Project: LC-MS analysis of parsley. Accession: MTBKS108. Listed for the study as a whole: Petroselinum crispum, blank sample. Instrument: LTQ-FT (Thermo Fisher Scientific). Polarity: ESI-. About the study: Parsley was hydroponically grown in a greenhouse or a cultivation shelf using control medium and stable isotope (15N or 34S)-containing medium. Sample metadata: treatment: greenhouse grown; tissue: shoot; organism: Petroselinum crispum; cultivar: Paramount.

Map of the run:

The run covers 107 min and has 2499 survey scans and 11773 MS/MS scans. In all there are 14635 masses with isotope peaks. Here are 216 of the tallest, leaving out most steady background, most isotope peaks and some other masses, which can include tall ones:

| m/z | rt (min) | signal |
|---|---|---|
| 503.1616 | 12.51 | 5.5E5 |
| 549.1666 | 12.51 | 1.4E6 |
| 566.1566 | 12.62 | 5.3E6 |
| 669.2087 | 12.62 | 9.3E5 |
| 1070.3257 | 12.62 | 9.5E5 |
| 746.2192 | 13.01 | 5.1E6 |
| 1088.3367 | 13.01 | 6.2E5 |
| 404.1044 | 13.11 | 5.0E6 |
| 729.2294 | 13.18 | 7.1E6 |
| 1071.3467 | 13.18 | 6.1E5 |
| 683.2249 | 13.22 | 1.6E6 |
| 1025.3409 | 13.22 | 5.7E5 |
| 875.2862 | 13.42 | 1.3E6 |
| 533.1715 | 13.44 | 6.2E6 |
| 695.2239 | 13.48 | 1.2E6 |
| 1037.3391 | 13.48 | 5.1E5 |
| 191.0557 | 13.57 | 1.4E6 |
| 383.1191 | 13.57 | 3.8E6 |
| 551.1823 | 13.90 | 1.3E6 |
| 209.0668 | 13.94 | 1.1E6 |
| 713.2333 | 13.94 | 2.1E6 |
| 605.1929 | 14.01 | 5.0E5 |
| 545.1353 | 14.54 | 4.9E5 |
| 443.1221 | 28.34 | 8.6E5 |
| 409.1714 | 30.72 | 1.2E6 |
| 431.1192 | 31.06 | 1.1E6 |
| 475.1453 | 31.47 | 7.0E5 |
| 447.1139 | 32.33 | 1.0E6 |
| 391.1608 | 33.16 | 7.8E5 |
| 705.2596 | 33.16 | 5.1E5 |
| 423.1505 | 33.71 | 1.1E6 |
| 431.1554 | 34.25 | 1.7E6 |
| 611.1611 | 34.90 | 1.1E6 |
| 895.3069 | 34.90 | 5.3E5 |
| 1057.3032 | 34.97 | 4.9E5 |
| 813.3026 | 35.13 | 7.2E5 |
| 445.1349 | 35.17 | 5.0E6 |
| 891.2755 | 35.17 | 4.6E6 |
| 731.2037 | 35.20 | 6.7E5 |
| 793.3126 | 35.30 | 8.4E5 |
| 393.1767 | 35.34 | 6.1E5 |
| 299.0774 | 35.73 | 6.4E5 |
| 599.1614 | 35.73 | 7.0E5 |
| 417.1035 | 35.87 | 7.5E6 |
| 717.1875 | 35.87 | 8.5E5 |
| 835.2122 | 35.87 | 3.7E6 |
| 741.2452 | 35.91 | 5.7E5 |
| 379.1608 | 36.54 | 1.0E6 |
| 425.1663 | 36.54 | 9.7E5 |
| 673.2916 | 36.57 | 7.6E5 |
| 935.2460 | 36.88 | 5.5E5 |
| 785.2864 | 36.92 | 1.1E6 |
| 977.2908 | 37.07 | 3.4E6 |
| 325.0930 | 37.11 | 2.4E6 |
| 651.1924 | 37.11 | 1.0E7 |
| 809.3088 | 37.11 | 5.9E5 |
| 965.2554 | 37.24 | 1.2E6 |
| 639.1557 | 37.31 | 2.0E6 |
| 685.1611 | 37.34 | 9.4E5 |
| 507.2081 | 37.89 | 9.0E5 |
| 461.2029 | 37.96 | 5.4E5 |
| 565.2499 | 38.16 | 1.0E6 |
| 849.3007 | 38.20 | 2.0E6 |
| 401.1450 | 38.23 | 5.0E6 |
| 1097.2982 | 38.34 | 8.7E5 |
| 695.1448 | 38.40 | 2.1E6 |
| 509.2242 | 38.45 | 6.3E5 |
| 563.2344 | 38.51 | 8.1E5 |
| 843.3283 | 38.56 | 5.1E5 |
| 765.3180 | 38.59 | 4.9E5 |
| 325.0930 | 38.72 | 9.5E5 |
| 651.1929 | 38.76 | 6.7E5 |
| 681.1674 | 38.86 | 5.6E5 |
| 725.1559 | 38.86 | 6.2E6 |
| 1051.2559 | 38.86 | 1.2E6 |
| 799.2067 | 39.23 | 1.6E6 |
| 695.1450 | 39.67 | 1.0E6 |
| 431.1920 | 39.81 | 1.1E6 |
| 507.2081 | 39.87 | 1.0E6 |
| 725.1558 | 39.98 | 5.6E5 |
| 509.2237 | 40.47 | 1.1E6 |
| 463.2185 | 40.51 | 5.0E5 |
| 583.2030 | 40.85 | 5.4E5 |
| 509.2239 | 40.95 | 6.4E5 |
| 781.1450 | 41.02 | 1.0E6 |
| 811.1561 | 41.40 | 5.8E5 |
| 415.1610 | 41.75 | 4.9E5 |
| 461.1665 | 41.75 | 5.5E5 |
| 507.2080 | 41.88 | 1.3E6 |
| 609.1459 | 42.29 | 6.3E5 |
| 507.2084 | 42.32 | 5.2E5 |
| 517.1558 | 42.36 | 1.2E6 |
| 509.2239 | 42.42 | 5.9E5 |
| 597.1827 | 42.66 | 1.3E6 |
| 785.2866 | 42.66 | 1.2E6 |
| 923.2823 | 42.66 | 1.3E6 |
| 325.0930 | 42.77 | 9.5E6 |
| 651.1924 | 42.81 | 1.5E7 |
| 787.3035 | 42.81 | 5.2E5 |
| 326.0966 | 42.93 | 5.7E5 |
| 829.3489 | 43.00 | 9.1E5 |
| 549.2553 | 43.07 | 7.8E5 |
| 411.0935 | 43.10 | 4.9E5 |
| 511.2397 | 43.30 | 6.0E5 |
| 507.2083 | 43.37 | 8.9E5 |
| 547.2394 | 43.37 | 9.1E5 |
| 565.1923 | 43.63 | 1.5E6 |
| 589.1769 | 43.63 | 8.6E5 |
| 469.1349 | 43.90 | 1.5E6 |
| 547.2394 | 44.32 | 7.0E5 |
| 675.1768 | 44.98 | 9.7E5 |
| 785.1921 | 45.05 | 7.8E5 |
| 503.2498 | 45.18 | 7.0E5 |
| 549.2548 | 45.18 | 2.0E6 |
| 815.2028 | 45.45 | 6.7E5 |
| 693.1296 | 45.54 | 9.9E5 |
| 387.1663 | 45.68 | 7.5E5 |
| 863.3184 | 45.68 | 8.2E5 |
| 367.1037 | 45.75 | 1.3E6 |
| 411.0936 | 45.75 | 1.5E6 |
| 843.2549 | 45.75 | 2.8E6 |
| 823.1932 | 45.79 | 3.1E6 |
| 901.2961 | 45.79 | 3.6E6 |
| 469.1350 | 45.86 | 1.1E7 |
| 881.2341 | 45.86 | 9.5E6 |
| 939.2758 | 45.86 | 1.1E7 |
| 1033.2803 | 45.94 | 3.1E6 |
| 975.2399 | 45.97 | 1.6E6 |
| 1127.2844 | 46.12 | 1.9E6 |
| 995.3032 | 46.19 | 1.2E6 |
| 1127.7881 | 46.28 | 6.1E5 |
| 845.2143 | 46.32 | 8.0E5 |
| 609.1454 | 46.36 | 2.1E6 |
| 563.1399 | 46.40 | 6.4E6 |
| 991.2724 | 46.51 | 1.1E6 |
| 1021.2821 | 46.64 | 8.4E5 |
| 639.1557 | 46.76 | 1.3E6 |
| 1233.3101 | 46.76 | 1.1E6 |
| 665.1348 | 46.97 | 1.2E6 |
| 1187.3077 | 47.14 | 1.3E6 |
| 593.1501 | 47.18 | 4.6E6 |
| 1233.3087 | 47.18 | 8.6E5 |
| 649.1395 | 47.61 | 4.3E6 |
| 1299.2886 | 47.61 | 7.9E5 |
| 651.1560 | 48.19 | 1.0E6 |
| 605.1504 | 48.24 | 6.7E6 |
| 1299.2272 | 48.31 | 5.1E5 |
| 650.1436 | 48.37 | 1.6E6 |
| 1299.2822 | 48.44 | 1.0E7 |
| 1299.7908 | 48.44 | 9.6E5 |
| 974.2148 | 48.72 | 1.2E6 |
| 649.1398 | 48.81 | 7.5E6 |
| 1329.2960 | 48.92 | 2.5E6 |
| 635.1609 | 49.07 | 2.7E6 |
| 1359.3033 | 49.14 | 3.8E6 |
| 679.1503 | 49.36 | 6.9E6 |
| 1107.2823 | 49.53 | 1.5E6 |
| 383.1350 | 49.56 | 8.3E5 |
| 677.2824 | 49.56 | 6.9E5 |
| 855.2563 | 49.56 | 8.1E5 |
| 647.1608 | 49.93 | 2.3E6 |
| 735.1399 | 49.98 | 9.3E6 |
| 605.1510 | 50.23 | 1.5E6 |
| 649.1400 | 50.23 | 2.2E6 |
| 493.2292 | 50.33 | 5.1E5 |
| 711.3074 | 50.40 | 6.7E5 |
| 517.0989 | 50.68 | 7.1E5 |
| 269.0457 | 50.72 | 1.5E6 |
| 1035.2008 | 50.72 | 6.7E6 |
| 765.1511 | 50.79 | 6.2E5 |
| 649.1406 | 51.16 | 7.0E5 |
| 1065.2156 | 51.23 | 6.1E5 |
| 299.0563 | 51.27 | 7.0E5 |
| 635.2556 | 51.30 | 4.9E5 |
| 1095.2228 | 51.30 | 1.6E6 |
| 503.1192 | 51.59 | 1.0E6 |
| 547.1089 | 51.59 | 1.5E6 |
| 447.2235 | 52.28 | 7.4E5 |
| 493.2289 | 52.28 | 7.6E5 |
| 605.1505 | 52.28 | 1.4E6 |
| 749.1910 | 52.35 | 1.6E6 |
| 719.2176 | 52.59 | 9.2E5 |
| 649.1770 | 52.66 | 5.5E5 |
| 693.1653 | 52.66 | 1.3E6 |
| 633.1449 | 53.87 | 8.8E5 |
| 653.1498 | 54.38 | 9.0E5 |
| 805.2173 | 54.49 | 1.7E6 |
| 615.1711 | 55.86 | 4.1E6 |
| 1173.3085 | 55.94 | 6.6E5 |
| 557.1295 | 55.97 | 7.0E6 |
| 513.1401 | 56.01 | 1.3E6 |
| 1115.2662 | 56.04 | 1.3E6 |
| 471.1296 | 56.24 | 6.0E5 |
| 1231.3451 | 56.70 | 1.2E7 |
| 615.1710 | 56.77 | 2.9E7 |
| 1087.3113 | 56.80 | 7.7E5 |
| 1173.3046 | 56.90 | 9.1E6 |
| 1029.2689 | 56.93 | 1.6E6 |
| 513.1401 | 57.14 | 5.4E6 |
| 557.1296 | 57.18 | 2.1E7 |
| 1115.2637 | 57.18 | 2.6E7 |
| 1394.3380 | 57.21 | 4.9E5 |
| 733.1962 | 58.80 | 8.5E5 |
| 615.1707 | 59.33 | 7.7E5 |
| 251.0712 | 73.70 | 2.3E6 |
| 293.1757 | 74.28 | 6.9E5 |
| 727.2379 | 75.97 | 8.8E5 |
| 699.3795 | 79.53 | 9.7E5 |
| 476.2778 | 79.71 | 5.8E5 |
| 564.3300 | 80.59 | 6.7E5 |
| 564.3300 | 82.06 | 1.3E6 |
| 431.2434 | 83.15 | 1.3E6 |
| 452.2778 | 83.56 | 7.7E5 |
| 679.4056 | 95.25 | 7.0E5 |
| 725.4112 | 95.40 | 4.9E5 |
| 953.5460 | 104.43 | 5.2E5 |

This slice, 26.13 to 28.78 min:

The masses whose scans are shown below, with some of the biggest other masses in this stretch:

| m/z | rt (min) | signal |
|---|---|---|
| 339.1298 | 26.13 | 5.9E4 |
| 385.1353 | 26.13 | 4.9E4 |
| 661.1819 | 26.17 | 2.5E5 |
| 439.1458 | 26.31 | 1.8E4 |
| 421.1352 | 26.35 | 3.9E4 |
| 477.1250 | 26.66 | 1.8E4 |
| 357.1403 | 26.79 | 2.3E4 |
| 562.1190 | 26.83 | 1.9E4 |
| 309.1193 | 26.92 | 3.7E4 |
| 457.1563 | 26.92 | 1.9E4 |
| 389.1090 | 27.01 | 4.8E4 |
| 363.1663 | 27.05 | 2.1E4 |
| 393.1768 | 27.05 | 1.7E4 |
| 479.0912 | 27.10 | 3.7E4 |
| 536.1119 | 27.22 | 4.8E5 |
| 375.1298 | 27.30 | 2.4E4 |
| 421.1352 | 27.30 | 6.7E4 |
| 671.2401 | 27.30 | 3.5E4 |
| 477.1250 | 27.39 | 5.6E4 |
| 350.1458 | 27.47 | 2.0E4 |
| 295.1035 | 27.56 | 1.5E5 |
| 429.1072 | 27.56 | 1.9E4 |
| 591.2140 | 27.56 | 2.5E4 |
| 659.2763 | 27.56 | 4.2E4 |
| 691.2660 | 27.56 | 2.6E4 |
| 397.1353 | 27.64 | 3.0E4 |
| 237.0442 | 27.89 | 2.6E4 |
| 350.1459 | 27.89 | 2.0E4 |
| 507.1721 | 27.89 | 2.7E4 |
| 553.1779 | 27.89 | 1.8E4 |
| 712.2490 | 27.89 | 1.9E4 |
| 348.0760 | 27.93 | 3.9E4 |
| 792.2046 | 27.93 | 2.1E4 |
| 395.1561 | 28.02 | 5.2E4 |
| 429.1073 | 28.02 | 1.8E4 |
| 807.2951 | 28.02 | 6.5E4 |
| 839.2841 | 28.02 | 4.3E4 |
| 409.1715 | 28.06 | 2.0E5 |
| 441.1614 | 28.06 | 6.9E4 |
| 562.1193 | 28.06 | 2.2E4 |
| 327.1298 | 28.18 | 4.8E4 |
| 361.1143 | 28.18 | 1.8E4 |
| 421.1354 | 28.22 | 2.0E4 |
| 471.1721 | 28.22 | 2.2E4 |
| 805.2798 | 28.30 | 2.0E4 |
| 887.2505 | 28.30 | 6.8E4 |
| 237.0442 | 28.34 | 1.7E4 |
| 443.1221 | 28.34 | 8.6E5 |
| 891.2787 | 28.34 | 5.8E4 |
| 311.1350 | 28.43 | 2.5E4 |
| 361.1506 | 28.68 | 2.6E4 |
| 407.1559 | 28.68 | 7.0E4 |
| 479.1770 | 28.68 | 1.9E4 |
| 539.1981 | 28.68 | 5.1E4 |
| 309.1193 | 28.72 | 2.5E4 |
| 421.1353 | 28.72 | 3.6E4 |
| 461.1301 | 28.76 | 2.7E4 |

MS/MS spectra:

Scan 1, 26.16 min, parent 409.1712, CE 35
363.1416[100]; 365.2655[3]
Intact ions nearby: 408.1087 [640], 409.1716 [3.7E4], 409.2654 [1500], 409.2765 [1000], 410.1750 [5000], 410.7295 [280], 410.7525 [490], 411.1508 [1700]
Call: Ion formula C17H29O11-; adduct and structure open. A better scan would help confirm this. Much of the strong signal is not assigned to this ion.

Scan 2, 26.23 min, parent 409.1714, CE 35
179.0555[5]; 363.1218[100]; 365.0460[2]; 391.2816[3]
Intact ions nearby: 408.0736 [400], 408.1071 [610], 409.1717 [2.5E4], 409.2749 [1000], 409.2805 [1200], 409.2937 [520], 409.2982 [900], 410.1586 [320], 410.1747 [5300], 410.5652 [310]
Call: Ion formula C17H29O11-; adduct and structure open. A better scan would help confirm this. Much of the strong signal is not assigned to this ion.

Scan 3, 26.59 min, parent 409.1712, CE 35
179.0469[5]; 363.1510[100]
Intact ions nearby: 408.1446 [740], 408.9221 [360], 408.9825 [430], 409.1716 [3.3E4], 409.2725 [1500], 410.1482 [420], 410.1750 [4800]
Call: Best ion formula, uncertain: C17H29O11-. A better scan would help confirm this. Much of the strong signal is not assigned to this ion.

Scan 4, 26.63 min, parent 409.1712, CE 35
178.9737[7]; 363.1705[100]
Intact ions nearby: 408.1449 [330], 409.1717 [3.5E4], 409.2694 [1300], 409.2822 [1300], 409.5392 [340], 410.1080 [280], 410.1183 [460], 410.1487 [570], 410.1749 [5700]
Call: Best ion formula, uncertain: C17H29O11-. A better scan would help confirm this.

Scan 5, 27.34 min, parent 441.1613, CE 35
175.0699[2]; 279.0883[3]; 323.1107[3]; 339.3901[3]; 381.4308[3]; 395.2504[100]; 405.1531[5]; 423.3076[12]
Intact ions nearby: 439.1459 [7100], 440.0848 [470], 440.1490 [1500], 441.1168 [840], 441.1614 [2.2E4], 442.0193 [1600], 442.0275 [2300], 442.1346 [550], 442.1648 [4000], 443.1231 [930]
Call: Best ion formula, uncertain: C17H29O13-. A better scan would help confirm this. Much of the strong signal is not assigned to this ion.

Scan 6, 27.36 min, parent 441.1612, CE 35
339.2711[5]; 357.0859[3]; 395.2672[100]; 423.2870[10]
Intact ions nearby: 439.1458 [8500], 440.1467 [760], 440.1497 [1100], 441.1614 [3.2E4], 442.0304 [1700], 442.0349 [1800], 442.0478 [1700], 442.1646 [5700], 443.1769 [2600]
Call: Best ion formula, uncertain: C17H29O13-. A better scan would help confirm this. Much of the strong signal is not assigned to this ion.

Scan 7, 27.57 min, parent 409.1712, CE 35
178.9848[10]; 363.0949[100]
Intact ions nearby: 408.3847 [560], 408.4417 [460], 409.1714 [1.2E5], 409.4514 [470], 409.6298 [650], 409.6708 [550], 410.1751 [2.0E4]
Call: Ion formula C17H29O11-; adduct and structure open. A better scan would help confirm this. Much of the strong signal is not assigned to this ion.

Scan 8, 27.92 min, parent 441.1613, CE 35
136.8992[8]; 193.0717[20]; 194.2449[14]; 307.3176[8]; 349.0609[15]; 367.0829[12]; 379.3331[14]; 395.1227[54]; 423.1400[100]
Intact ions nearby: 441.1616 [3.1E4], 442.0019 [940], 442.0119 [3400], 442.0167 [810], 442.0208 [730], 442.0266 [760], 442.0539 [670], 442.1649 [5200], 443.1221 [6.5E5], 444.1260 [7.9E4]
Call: Best ion formula, uncertain: C17H29O13-. Another ion of the same compound would help confirm this. Much of the strong signal is not assigned to this ion.

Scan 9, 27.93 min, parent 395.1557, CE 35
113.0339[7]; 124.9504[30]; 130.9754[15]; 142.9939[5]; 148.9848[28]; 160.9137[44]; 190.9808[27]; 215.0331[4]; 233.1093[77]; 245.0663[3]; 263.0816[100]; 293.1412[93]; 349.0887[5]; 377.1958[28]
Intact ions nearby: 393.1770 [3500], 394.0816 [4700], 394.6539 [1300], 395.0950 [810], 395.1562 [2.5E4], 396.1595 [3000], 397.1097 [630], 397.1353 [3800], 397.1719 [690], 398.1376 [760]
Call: Best ion formula, uncertain: C16H27O11-. A better scan would help confirm this. Much of the strong signal is not assigned to this ion.

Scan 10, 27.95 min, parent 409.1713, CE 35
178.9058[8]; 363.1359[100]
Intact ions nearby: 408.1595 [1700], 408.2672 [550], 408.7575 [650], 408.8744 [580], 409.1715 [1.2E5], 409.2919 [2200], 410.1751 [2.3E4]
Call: Ion formula C17H29O11-; adduct and structure open. A better scan would help confirm this. Much of the strong signal is not assigned to this ion.

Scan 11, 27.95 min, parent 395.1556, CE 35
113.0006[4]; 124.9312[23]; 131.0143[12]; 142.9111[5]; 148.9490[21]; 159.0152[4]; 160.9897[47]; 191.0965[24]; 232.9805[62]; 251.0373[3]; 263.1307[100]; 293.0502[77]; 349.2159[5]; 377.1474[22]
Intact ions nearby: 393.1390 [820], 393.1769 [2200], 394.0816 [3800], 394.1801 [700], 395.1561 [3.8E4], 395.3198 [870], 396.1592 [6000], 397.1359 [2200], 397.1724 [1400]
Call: Best ion formula, uncertain: C16H27O11-.

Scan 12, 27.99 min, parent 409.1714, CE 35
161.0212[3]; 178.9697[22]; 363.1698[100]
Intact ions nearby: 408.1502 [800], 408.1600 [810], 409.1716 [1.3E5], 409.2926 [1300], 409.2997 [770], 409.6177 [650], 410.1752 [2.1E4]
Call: Ion formula C17H29O11-; adduct and structure open. A better scan would help confirm this.

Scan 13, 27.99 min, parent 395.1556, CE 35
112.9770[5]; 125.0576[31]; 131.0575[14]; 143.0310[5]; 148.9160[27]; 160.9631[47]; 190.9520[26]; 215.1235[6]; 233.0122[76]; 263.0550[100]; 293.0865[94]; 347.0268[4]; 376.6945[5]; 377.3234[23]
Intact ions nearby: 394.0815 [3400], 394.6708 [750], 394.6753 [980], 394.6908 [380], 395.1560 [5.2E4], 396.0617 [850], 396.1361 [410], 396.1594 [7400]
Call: Best ion formula, uncertain: C16H27O11-. Much of the strong signal is not assigned to this ion.

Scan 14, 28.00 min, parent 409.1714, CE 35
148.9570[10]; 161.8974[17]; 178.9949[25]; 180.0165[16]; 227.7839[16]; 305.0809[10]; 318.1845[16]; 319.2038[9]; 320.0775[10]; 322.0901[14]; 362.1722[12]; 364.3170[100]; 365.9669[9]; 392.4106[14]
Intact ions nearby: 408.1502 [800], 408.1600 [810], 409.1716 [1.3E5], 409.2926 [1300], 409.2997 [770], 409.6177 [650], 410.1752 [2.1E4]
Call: Ion formula C17H29O11-; adduct and structure open. A better scan would help confirm this. Much of the strong signal is not assigned to this ion.

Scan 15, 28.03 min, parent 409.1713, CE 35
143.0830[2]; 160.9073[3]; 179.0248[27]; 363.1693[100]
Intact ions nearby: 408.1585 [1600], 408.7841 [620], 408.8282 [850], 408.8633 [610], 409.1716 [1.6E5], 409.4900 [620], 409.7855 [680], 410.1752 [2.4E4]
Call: Ion formula C17H29O11-; adduct and structure open. A better scan would help confirm this.

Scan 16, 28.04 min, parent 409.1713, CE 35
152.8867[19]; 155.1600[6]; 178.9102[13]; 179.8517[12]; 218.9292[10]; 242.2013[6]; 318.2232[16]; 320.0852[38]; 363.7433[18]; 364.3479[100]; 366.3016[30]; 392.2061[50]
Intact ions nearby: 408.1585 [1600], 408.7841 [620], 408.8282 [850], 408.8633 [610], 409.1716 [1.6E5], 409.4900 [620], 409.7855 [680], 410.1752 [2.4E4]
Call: Ion formula C17H29O11-; adduct and structure open. A better scan would help confirm this. Much of the strong signal is not assigned to this ion.

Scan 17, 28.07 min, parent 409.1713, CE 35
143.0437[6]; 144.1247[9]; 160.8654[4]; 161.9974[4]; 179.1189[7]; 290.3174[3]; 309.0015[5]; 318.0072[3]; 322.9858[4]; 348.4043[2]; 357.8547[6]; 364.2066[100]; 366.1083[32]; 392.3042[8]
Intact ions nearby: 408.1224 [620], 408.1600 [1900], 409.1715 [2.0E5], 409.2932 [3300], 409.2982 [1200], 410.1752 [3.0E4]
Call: Ion formula C17H29O11-; adduct and structure open. A better scan would help confirm this. Much of the strong signal is not assigned to this ion.

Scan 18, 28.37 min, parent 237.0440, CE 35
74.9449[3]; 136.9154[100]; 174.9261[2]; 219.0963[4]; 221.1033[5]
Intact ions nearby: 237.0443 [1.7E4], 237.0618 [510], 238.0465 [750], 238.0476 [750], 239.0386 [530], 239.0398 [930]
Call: Reads as inorganic or metal-containing ion.

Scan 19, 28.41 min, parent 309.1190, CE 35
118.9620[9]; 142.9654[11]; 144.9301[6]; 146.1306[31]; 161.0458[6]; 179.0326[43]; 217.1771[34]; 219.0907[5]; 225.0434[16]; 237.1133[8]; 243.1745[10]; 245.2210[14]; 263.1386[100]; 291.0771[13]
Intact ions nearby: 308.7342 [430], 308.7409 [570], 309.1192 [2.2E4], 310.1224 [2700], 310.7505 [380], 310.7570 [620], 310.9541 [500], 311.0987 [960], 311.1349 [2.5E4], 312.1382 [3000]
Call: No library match. Formula: undetermined.

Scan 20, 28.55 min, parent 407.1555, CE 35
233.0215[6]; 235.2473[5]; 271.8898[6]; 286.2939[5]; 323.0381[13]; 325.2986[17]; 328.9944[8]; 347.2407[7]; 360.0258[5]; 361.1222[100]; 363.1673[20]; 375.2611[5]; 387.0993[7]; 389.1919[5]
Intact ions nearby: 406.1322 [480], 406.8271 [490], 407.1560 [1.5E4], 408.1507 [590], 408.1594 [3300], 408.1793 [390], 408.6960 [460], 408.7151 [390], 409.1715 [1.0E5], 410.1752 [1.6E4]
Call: Ion formula C17H27O11-; adduct and structure open. A better scan would help confirm this. Much of the strong signal is not assigned to this ion.

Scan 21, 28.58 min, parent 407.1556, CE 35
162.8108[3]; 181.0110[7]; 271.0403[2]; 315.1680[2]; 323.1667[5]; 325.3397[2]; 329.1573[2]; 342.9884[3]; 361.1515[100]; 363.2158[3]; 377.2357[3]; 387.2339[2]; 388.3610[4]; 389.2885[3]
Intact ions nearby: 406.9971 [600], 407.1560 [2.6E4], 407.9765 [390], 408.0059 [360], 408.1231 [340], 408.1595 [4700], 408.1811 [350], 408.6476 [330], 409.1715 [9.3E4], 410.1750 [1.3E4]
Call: Ion formula C17H27O11-; adduct and structure open.
Peaks: 361.1515 C16H25O9- (loss of CH2O2)

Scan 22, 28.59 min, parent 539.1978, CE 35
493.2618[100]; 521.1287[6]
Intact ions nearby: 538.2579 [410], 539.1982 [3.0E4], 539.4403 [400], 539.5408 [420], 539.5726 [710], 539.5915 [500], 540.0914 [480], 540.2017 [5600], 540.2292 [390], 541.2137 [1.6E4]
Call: Best ion formula, uncertain: C22H35O15-. A better scan would help confirm this. Much of the strong signal is not assigned to this ion.

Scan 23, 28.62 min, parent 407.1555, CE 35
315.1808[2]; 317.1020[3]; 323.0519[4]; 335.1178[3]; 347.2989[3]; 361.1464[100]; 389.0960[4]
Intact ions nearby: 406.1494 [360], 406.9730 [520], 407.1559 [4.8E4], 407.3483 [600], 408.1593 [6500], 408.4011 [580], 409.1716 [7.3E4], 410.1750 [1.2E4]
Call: Best ion formula, uncertain: C17H27O11-.

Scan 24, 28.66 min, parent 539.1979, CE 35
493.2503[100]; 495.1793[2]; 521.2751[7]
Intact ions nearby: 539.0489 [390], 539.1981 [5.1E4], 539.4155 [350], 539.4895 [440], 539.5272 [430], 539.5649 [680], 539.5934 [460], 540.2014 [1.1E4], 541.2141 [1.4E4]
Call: Best ion formula, uncertain: C22H35O15-. Much of the strong signal is not assigned to this ion.

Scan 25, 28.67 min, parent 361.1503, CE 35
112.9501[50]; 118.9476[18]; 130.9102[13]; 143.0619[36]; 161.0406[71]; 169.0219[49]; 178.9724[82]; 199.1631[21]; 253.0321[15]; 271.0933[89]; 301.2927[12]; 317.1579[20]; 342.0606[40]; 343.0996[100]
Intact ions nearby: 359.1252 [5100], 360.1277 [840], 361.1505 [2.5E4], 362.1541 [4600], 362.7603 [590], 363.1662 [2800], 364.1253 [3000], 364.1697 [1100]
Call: Best ion formula, uncertain: C16H25O9-. Another ion of the same compound would help confirm this. Much of the strong signal is not assigned to this ion.

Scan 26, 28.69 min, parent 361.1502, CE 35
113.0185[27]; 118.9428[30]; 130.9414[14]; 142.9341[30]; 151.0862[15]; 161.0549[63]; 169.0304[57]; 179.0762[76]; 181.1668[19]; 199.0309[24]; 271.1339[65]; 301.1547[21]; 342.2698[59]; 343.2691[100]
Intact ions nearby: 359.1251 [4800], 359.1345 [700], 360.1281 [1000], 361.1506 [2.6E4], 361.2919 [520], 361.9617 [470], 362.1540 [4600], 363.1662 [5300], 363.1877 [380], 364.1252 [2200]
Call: Best ion formula, uncertain: C16H25O9-. Another ion of the same compound would help confirm this. Much of the strong signal is not assigned to this ion.

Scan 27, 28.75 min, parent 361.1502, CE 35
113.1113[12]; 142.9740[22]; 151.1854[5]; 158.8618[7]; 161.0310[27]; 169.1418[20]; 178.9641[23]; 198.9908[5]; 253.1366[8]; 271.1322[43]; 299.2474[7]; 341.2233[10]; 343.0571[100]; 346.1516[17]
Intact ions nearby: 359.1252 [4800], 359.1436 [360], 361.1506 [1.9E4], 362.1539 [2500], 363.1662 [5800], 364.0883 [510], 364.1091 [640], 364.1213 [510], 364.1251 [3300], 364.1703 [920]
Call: Best ion formula, uncertain: C16H25O9-. Another ion of the same compound would help confirm this. Much of the strong signal is not assigned to this ion.

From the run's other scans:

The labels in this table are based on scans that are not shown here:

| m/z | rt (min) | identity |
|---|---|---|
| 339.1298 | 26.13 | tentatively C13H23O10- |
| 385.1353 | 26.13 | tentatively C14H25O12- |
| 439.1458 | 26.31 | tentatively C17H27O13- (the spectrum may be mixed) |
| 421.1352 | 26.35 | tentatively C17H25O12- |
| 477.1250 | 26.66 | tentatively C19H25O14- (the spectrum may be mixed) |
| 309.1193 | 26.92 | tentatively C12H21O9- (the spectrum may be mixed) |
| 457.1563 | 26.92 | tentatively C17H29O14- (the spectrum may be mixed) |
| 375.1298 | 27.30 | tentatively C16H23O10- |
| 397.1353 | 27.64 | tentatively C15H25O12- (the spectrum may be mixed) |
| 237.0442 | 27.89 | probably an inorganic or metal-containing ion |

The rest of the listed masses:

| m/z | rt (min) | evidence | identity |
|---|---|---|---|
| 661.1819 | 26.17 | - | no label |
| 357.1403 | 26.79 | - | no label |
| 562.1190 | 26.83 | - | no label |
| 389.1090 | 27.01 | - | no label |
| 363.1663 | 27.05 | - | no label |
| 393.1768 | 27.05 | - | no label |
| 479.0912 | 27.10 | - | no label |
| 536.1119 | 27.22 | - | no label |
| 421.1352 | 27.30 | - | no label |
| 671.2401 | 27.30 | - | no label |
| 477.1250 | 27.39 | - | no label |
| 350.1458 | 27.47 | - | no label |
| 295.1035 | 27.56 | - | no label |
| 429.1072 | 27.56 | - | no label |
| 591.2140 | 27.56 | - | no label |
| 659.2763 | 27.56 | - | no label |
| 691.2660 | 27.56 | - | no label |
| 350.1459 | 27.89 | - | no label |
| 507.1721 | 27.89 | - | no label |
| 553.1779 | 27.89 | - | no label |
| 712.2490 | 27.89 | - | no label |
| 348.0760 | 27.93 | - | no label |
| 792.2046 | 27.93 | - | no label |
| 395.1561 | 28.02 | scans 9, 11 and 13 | tentatively C16H27O11- (the spectrum may be mixed) |
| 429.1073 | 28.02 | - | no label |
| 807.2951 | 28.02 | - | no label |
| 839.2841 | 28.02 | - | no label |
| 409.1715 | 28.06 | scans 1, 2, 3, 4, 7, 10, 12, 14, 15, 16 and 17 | probably C17H29O11- (the spectrum may be mixed) |
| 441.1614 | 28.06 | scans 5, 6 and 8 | tentatively C17H29O13- (the spectrum may be mixed) |
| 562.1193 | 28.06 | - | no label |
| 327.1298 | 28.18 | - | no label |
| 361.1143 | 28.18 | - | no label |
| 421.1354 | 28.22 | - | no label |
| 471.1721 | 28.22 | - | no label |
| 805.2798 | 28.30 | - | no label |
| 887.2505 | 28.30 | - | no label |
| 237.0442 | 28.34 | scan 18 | probably an inorganic or metal-containing ion |
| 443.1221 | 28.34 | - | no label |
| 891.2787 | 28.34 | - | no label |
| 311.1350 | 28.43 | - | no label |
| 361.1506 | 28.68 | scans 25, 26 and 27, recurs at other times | tentatively C16H25O9- (the spectrum may be mixed) (perhaps background, or a peak's tail) |
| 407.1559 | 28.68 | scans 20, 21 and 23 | probably C17H27O11- (the spectrum may be mixed) |
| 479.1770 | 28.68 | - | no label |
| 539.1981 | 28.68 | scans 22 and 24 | tentatively C22H35O15- (the spectrum may be mixed) |
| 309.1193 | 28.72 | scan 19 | no label |
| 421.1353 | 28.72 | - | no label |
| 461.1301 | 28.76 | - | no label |